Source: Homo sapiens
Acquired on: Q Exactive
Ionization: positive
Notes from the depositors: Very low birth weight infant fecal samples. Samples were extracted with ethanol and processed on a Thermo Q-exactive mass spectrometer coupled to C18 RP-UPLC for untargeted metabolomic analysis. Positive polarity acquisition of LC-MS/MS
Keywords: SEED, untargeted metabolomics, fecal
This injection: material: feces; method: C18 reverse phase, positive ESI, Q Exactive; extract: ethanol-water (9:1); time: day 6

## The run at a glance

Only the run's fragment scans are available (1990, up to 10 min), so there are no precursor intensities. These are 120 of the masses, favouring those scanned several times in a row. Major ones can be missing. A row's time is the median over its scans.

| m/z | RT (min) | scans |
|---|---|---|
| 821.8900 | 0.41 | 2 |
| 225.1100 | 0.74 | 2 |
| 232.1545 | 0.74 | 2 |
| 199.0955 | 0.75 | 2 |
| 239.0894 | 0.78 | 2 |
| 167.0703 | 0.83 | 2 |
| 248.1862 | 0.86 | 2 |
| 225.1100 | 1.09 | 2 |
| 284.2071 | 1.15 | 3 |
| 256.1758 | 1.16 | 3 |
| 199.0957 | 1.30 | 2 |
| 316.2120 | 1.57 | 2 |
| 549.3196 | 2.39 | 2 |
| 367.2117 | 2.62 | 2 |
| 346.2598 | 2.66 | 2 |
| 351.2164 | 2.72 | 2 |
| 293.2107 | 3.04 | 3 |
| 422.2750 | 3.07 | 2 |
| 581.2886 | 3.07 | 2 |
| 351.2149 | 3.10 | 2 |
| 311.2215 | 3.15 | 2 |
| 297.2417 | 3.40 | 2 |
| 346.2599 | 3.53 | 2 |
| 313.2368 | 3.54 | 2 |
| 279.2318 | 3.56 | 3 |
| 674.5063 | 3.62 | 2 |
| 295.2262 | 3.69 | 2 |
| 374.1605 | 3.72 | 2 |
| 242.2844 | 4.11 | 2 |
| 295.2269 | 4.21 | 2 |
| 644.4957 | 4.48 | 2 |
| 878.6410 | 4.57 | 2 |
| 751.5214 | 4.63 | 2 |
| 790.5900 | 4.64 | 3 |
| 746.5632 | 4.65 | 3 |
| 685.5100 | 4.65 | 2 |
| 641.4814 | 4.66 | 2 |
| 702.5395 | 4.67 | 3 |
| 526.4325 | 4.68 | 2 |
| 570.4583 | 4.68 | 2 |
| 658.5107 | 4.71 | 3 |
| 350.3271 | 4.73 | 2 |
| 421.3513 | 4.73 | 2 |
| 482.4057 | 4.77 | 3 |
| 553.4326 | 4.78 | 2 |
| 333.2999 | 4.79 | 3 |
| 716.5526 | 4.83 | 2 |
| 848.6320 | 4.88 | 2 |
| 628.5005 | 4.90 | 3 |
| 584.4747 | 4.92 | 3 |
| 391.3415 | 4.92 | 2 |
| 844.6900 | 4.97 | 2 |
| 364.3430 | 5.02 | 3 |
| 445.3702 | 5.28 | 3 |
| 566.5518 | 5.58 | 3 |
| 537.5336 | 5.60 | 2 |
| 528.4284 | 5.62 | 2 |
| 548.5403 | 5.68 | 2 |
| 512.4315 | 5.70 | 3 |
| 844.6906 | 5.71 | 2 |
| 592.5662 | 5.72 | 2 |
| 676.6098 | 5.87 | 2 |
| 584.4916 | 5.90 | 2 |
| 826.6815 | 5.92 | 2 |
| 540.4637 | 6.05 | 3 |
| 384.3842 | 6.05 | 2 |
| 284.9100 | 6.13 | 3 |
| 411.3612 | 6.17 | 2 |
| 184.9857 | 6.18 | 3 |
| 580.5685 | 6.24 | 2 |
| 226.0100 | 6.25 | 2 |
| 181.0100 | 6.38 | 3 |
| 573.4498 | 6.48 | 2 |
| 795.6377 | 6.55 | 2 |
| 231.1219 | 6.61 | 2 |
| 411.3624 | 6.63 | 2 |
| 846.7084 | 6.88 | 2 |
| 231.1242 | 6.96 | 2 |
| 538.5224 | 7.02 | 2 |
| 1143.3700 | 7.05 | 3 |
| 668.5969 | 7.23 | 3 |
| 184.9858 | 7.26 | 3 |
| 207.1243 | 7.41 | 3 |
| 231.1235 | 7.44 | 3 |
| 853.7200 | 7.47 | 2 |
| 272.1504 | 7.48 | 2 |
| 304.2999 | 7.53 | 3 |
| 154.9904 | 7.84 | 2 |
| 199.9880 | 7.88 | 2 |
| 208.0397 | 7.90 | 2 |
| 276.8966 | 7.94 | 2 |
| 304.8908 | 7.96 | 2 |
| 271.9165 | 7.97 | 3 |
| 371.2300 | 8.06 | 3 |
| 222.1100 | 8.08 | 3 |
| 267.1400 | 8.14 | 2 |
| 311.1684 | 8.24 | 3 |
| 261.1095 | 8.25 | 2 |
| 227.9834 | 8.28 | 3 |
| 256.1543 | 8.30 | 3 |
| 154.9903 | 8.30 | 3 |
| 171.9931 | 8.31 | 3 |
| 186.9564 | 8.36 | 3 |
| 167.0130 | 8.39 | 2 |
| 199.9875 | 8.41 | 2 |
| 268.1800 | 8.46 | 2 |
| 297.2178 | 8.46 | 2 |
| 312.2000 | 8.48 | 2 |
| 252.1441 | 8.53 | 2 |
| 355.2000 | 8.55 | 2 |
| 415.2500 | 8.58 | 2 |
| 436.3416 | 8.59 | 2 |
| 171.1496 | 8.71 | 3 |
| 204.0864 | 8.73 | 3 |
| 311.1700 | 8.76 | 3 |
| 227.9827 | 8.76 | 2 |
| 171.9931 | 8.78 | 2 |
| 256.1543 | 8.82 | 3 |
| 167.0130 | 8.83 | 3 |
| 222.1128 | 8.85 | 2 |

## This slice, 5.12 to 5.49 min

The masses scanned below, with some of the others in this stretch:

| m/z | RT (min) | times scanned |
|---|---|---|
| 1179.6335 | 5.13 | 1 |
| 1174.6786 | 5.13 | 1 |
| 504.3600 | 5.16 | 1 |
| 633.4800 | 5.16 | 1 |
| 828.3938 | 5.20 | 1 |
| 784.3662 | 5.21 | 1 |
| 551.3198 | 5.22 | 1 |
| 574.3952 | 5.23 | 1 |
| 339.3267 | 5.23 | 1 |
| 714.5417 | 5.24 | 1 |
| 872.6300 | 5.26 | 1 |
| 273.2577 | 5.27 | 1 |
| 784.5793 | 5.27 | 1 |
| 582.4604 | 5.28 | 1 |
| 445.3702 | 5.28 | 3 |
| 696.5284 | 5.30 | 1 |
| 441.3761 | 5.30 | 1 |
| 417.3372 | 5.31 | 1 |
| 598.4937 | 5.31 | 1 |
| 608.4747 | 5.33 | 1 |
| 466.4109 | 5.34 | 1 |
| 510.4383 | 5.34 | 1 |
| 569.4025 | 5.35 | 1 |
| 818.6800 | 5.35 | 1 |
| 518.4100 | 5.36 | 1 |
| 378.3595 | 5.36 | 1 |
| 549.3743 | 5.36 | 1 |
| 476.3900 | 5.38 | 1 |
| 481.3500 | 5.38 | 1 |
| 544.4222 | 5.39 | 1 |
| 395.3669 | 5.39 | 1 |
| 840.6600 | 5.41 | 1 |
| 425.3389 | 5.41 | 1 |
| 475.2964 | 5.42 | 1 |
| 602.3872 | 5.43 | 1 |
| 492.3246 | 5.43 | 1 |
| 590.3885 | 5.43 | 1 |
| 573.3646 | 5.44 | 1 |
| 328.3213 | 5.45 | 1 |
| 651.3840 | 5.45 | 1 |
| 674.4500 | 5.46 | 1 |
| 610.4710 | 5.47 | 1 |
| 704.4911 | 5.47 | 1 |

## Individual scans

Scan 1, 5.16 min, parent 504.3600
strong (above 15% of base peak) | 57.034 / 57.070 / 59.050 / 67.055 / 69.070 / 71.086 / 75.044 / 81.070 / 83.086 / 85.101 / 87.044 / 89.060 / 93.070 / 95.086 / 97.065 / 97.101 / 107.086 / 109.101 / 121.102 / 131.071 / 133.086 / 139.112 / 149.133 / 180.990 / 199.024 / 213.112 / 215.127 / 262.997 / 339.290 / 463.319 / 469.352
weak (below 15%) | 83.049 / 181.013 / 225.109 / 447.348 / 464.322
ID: Fragments with one fitting formula: 149.133 C11H17+, 121.102 C9H13+, 109.101 C8H13+, 107.086 C8H11+, 97.101 C7H13+, 95.086 C7H11+, 93.070 C7H9+, 89.060 C4H9O2+, 87.044 C4H7O2+, 85.101 C6H13+, 83.086 C6H11+, 81.070 C6H9+, 75.044 C3H7O2+, 71.086 C5H11+, 69.070 C5H9+, 67.055 C5H7+, 59.050 C3H7O+, 57.070 C4H9+, 57.034 C3H5O+. Often a marker: 89.060 (polyethylene glycol unit); isomers are possible.

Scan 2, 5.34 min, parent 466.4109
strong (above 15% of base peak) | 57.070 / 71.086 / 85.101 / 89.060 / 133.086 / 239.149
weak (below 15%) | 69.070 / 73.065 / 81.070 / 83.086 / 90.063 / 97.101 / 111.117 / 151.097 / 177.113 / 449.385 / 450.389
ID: Tentatively CCCCCCCCCCCCCCCOCCOCCOCCOCCOCCO or a related isomer (C25H52O6, [M+NH4]+). (p = 0.55).
Fragment ions: 449.385 C25H53O6+ (loss of NH3); 239.149 C10H23O6+; 151.097 C6H15O4+; 97.101 C7H13+; 85.101 C6H13+; 83.086 C6H11+; 73.065 C4H9O+; 71.086 C5H11+; 57.070 C4H9+

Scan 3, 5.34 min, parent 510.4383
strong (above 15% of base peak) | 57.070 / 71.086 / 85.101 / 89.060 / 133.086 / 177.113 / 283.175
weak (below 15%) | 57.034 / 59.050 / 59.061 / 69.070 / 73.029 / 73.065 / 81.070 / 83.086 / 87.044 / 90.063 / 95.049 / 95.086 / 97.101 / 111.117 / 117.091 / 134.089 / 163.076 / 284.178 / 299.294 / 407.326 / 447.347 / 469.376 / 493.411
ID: Tentatively CCCCCCCCCCCCCCCOCCOCCOCCOCCOCCOCCO or a related isomer (C27H56O7, [M+NH4]+). (p = 0.51).
Fragment ions: 493.411 C27H57O7+ (loss of NH3); 283.175 C12H27O7+; 163.076 C10H11O2+; 117.091 C6H13O2+; 111.117 C8H15+; 97.101 C7H13+; 95.086 C7H11+; 85.101 C6H13+; 83.086 C6H11+; 81.070 C6H9+; 73.065 C4H9O+; 73.029 C3H5O2+; 71.086 C5H11+; 69.070 C5H9+; 59.050 C3H7O+; 57.070 C4H9+; 57.034 C3H5O+
Ranked candidates for C27H56O7 [M+NH4]+: CCCCCCCCCCCCCCCOCCOCCOCCOCCOCCOCCO, p=33%; none of these, p=67%

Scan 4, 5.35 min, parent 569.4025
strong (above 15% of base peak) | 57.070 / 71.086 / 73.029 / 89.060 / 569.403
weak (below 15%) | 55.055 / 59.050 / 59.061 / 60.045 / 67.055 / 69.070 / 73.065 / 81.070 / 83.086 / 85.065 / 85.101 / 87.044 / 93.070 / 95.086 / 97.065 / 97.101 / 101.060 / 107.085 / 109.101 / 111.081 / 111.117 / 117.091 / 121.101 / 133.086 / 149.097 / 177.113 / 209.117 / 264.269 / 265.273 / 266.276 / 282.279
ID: Ion formula probably C30H58NaO8+. Another ion of the same compound would help confirm this. (p = 0.69).
Fragment ions: 569.403 C30H58NaO8+ (precursor); 209.117 C12H17O3+; 149.097 C10H13O+; 121.101 C9H13+; 117.091 C6H13O2+; 111.117 C8H15+; 111.081 C7H11O+; 109.101 C8H13+; 107.085 C8H11+; 101.060 C5H9O2+; 97.101 C7H13+; 97.065 C6H9O+; 95.086 C7H11+; 93.070 C7H9+; 87.044 C4H7O2+; 85.101 C6H13+; 85.065 C5H9O+; 83.086 C6H11+; 81.070 C6H9+; 73.065 C4H9O+; 73.029 C3H5O2+; 71.086 C5H11+; 69.070 C5H9+; 67.055 C5H7+; 59.050 C3H7O+; 57.070 C4H9+; 55.055 C4H7+

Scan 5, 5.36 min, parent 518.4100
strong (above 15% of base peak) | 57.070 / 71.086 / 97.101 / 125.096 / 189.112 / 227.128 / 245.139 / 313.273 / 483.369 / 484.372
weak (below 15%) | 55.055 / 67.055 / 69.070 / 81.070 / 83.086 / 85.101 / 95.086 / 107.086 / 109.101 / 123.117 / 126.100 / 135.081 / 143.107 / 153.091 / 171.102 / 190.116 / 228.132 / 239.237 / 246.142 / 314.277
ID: Ion formula probably C28H56NO7+.
Fragment ions: 483.369 C28H51O6+ (loss of H2O + NH3); 313.273 C19H37O3+; 245.139 C12H21O5+; 227.128 C12H19O4+; 189.112 C9H17O4+; 171.102 C9H15O3+; 143.107 C8H15O2+; 135.081 C9H11O+; 125.096 C8H13O+; 123.117 C9H15+; 109.101 C8H13+; 107.086 C8H11+; 97.101 C7H13+; 95.086 C7H11+; 85.101 C6H13+; 83.086 C6H11+; 81.070 C6H9+; 71.086 C5H11+; 69.070 C5H9+; 67.055 C5H7+; 57.070 C4H9+; 55.055 C4H7+

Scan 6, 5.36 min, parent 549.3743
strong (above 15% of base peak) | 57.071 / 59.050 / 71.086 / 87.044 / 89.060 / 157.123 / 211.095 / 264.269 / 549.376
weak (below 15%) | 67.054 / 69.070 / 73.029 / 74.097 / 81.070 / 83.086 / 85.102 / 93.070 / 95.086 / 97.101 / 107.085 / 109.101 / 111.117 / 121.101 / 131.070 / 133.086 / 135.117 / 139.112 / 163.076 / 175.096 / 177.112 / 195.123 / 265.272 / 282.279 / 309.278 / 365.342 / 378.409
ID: Ion formula probably C30H54NaO7+. This scan alone may not settle the call. (p = 0.79).
Fragment ions: 549.376 C30H54NaO7+ (precursor); 211.095 C9H16NaO4+; 195.123 C8H19O5+; 175.096 C8H15O4+; 163.076 C10H11O2+; 157.123 C9H17O2+; 139.112 C9H15O+; 135.117 C10H15+; 131.070 C6H11O3+; 121.101 C9H13+; 111.117 C8H15+; 109.101 C8H13+; 107.085 C8H11+; 97.101 C7H13+; 95.086 C7H11+; 93.070 C7H9+; 87.044 C4H7O2+; 85.102 C6H13+; 83.086 C6H11+; 81.070 C6H9+; 73.029 C3H5O2+; 71.086 C5H11+; 69.070 C5H9+; 67.054 C5H7+; 59.050 C3H7O+; 57.071 C4H9+

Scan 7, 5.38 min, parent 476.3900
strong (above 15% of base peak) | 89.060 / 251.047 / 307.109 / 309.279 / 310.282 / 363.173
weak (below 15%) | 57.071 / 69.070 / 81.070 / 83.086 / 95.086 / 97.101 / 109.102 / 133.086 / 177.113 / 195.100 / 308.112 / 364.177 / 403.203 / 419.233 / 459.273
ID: Fragments with one fitting formula: 89.060 C4H9O2+, 57.071 C4H9+. Often a marker: 89.060 (polyethylene glycol unit); isomers are possible.

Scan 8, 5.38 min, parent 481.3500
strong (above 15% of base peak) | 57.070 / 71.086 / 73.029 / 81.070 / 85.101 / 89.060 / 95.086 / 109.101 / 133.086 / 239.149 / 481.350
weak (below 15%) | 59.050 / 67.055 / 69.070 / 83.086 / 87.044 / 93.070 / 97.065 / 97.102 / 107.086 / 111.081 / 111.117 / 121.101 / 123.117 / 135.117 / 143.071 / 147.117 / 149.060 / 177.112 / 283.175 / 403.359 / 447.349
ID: Likely formula C26H50O6 ([M+Na]+, ion C26H50NaO6+). Another ion of the same compound would help confirm this. (p = 0.83).
Fragment ions: 481.350 C26H50NaO6+ (precursor); 239.149 C10H23O6+; 149.060 C9H9O2+; 135.117 C10H15+; 123.117 C9H15+; 121.101 C9H13+; 109.101 C8H13+; 107.086 C8H11+; 97.102 C7H13+; 97.065 C6H9O+; 95.086 C7H11+; 93.070 C7H9+; 85.101 C6H13+; 83.086 C6H11+; 81.070 C6H9+; 73.029 C3H5O2+; 71.086 C5H11+; 69.070 C5H9+; 57.070 C4H9+

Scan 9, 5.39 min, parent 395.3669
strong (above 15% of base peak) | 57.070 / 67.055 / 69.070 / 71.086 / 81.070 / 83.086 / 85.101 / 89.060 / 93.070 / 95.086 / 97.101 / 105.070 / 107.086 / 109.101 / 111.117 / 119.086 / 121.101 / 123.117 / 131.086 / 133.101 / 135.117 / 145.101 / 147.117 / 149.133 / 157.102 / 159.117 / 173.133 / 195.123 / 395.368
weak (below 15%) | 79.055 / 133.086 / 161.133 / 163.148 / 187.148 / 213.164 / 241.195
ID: Likely formula C29H50O2 ([M+H-2H2O]+, ion C29H47+). (p = 0.86).
Fragment ions: 395.368 C29H47+ (precursor); 241.195 C18H25+ (loss of C11H22); 213.164 C16H21+ (loss of C13H26); 187.148 C14H19+; 173.133 C13H17+; 163.148 C12H19+; 161.133 C12H17+; 159.117 C12H15+; 157.102 C12H13+; 149.133 C11H17+; 147.117 C11H15+; 145.101 C11H13+; 135.117 C10H15+; 133.101 C10H13+; 131.086 C10H11+; 123.117 C9H15+; 121.101 C9H13+; 119.086 C9H11+; 111.117 C8H15+; 109.101 C8H13+; 107.086 C8H11+; 105.070 C8H9+; 97.101 C7H13+; 95.086 C7H11+; 93.070 C7H9+; 85.101 C6H13+; 83.086 C6H11+; 81.070 C6H9+; 79.055 C6H7+; 71.086 C5H11+; 69.070 C5H9+; 67.055 C5H7+; 57.070 C4H9+

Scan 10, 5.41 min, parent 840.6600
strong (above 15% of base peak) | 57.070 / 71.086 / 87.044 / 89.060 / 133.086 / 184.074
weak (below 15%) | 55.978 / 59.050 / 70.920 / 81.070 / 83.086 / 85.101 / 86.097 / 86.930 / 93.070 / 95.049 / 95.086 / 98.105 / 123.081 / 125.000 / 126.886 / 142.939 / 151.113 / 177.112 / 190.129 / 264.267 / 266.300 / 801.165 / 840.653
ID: Fragments with one fitting formula: 151.113 C10H15O+, 95.086 C7H11+, 93.070 C7H9+, 89.060 C4H9O2+, 87.044 C4H7O2+, 86.097 C5H12N+, 85.101 C6H13+, 83.086 C6H11+, 81.070 C6H9+, 71.086 C5H11+, 59.050 C3H7O+, 57.070 C4H9+. Often a marker: 89.060 (polyethylene glycol unit); isomers are possible.

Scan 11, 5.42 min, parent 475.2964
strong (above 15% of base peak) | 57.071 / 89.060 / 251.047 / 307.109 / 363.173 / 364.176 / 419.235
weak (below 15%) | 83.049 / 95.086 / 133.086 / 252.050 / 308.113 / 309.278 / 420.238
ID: Likely formula C28H43O4P ([M+H]+, ion C28H44O4P+). (p = 0.89). Class: Organic phosphoric acids and derivatives.
Fragment ions: 419.235 C24H36O4P+ (loss of C4H8); 363.173 C20H28O4P+ (loss of C8H16); 307.109 C16H20O4P+ (loss of C12H24); 251.047 C12H12O4P+; 57.071 C4H9+

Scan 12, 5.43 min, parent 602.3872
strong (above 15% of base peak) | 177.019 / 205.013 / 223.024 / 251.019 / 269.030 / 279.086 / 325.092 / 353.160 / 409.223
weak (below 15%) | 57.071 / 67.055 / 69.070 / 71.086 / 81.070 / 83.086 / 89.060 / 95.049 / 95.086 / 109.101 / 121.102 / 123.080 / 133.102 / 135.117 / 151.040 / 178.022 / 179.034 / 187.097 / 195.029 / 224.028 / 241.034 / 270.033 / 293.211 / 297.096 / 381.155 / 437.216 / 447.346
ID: Likely formula C31H52O10 ([M+NH4]+, ion C31H56NO10+). (p = 0.76).
Fragment ions: 325.092 C15H17O8+; 297.096 C14H17O7+; 279.086 C14H15O6+; 269.030 C11H9O8+; 251.019 C11H7O7+; 241.034 C10H9O7+; 223.024 C10H7O6+; 195.029 C9H7O5+; 187.097 C9H15O4+; 179.034 C9H7O4+; 177.019 C9H5O4+; 151.040 C8H7O3+; 123.080 C8H11O+; 109.101 C8H13+; 95.086 C7H11+; 89.060 C4H9O2+; 81.070 C6H9+; 71.086 C5H11+; 57.071 C4H9+
Ranked candidates for C31H52O10 [M+NH4]+: CCCCOC(=O)C1CC(C(=O)OCCCC)C(C(=O)OCCCC)C(C(=O)OCCCC)C1C(=O)OCCCC (in silico), p=17%; none of these, p=83%

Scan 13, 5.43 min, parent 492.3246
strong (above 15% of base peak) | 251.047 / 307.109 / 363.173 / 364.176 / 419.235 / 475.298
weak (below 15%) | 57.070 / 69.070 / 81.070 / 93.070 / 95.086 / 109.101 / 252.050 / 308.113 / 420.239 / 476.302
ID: Appears at about the same time as scan 11, and together they fit one molecule, C28H43O4P, as [M+H]+ there and [M+NH4]+ here. [M+NH4]+ of C28H43O4P; best candidate, uncertain: bis(2,4-ditert-butylphenyl) hydrogen phosphate, CC(C)(C)c1ccc(OP(=O)(O)Oc2ccc(C(C)(C)C)cc2C(C)(C)C)c(C(C)(C)C)c1. (p = 0.63).
Fragment ions: 475.298 C28H44O4P+ (loss of NH3); 419.235 C24H36O4P+ (loss of C4H11N); 363.173 C20H28O4P+ (loss of C8H19N); 307.109 C16H20O4P+ (loss of C12H27N); 251.047 C12H12O4P+; 109.101 C8H13+; 95.086 C7H11+; 81.070 C6H9+; 57.070 C4H9+
Ranked candidates for C28H43O4P [M+NH4]+: bis(2,4-ditert-butylphenyl) hydrogen phosphate, CC(C)(C)c1ccc(OP(=O)(O)Oc2ccc(C(C)(C)C)cc2C(C)(C)C)c(C(C)(C)C)c1, p=63%; bis(2,6-ditert-butylphenyl) hydrogen phosphate, CC(C)(C)c1cccc(C(C)(C)C)c1OP(=O)(O)Oc1c(C(C)(C)C)cccc1C(C)(C)C, p=4%; bis(3,5-ditert-butylphenyl) hydrogen phosphate, CC(C)(C)c1cc(OP(=O)(O)Oc2cc(C(C)(C)C)cc(C(C)(C)C)c2)cc(C(C)(C)C)c1, p=3%; none of these, p=30%

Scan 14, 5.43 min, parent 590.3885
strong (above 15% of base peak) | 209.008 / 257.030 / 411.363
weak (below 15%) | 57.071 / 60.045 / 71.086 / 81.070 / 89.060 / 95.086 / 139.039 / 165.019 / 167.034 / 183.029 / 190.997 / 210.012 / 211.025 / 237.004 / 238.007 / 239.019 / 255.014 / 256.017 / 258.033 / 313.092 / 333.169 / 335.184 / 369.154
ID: Fragments with one fitting formula: 81.070 C6H9+, 57.071 C4H9+.

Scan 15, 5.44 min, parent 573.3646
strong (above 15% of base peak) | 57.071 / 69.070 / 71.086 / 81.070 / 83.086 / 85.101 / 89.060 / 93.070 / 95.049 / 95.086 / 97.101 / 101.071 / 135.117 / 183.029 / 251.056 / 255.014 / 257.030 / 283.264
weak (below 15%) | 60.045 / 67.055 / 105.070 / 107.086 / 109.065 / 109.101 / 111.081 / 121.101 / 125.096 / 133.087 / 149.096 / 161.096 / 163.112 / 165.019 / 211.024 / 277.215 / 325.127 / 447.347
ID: Fragments with one fitting formula: 135.117 C10H15+, 133.087 C6H13O3+, 121.101 C9H13+, 109.101 C8H13+, 107.086 C8H11+, 105.070 C8H9+, 101.071 C4H9N2O+, 97.101 C7H13+, 95.086 C7H11+, 93.070 C7H9+, 89.060 C4H9O2+, 85.101 C6H13+, 83.086 C6H11+, 81.070 C6H9+, 71.086 C5H11+, 69.070 C5H9+, 67.055 C5H7+, 60.045 C2H6NO+, 57.071 C4H9+. Often a marker: 89.060 (polyethylene glycol unit); isomers are possible.

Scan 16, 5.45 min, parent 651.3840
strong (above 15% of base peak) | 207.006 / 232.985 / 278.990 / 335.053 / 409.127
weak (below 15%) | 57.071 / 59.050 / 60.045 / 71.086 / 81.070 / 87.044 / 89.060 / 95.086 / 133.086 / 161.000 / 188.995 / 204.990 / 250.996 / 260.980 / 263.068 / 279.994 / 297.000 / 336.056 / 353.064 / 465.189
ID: Fragments with one fitting formula: 89.060 C4H9O2+, 59.050 C3H7O+, 57.071 C4H9+.

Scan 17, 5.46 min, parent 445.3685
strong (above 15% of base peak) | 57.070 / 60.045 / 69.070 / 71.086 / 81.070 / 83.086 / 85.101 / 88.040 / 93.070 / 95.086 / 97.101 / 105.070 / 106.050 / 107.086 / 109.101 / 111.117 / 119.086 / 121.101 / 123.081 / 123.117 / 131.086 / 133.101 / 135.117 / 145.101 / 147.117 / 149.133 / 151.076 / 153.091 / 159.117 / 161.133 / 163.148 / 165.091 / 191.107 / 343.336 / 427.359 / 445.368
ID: Ion formula probably C29H49O3+. This scan alone may not settle the call. (p = 0.85).
Fragment ions: 445.368 C29H49O3+ (precursor); 427.359 C29H47O2+ (loss of H2O); 343.336 C25H43+ (loss of C4H6O3); 191.107 C12H15O2+; 165.091 C10H13O2+; 163.148 C12H19+; 161.133 C12H17+; 159.117 C12H15+; 153.091 C9H13O2+; 151.076 C9H11O2+; 149.133 C11H17+; 147.117 C11H15+; 145.101 C11H13+; 135.117 C10H15+; 133.101 C10H13+; 131.086 C10H11+; 123.117 C9H15+; 123.081 C8H11O+; 121.101 C9H13+; 119.086 C9H11+; 111.117 C8H15+; 109.101 C8H13+; 107.086 C8H11+; 105.070 C8H9+; 97.101 C7H13+; 95.086 C7H11+; 93.070 C7H9+; 85.101 C6H13+; 83.086 C6H11+; 81.070 C6H9+; 71.086 C5H11+; 69.070 C5H9+; 57.070 C4H9+

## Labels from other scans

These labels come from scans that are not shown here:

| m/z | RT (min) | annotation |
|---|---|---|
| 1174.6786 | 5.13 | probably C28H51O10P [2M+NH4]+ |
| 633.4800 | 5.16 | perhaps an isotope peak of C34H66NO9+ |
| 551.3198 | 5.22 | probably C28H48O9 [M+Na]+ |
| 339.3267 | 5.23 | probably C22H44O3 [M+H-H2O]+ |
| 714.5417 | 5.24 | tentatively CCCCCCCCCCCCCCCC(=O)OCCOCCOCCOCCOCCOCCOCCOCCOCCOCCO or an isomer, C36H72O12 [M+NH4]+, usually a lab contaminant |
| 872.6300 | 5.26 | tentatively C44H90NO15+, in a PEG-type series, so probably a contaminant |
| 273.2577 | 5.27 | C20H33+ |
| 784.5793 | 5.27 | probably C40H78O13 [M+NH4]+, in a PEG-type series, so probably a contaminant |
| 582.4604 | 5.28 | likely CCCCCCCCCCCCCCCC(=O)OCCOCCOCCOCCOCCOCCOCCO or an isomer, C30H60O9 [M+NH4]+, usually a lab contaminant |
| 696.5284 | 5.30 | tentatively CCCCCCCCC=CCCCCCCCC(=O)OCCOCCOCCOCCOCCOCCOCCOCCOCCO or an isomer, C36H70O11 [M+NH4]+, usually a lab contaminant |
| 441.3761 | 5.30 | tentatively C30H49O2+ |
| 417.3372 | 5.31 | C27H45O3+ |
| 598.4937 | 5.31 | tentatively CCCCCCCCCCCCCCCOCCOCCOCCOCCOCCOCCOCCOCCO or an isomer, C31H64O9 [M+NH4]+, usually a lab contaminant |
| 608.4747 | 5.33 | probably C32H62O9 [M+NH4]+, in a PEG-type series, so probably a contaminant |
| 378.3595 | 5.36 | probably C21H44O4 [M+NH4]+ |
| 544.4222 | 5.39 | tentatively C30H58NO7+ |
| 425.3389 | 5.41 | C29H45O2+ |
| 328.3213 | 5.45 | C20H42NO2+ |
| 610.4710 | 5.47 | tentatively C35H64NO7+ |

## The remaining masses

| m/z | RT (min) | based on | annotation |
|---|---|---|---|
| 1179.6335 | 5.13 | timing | probably [2M+Na]+ of the molecule that gives 1174.6786 (C28H51O10P) |
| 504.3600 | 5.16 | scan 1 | unknown |
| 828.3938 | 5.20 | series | likely a PEG-type polymer or detergent, one of a series with steps of C2H4O |
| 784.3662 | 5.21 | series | likely a PEG-type polymer or detergent, one of a series with steps of C2H4O |
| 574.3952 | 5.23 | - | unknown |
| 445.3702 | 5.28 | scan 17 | tentatively C29H49O3+ |
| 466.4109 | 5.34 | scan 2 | tentatively CCCCCCCCCCCCCCCOCCOCCOCCOCCOCCO or an isomer, C25H52O6 [M+NH4]+, usually a lab contaminant |
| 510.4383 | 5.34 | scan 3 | tentatively CCCCCCCCCCCCCCCOCCOCCOCCOCCOCCOCCO or an isomer, C27H56O7 [M+NH4]+, usually a lab contaminant |
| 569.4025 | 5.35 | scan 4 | tentatively C30H58NaO8+ |
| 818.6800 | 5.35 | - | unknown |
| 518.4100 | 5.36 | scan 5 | tentatively C28H56NO7+ |
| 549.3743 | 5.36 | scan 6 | tentatively C30H54NaO7+ |
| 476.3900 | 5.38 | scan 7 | unknown |
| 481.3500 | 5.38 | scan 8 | probably C26H50O6 [M+Na]+ |
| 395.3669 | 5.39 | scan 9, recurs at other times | probably C29H50O2 [M+H-2H2O]+ (perhaps background, or a peak's tail) |
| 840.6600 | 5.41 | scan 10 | unknown |
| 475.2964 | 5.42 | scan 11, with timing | probably [M+H]+ of the molecule that gives 492.3246 (C28H43O4P), usually a lab contaminant |
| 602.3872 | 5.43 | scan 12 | probably C31H52O10 [M+NH4]+ |
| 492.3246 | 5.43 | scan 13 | tentatively bis(2,4-ditert-butylphenyl) hydrogen phosphate, C28H43O4P [M+NH4]+, usually a lab contaminant |
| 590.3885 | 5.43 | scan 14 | unknown |
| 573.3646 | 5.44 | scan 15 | unknown |
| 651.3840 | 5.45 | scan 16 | unknown |
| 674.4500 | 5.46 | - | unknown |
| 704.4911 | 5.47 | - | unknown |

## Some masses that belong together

- At 5.13 min, 2 masses probably come from one molecule, C28H51O10P: 1174.6786 [2M+NH4]+ and 1179.6335 [2M+Na]+.
- At 5.43 min, 2 masses probably come from one molecule, tentatively bis(2,4-ditert-butylphenyl) hydrogen phosphate (C28H43O4P), usually a lab contaminant: 492.3246 [M+NH4]+ and 475.2964 [M+H]+.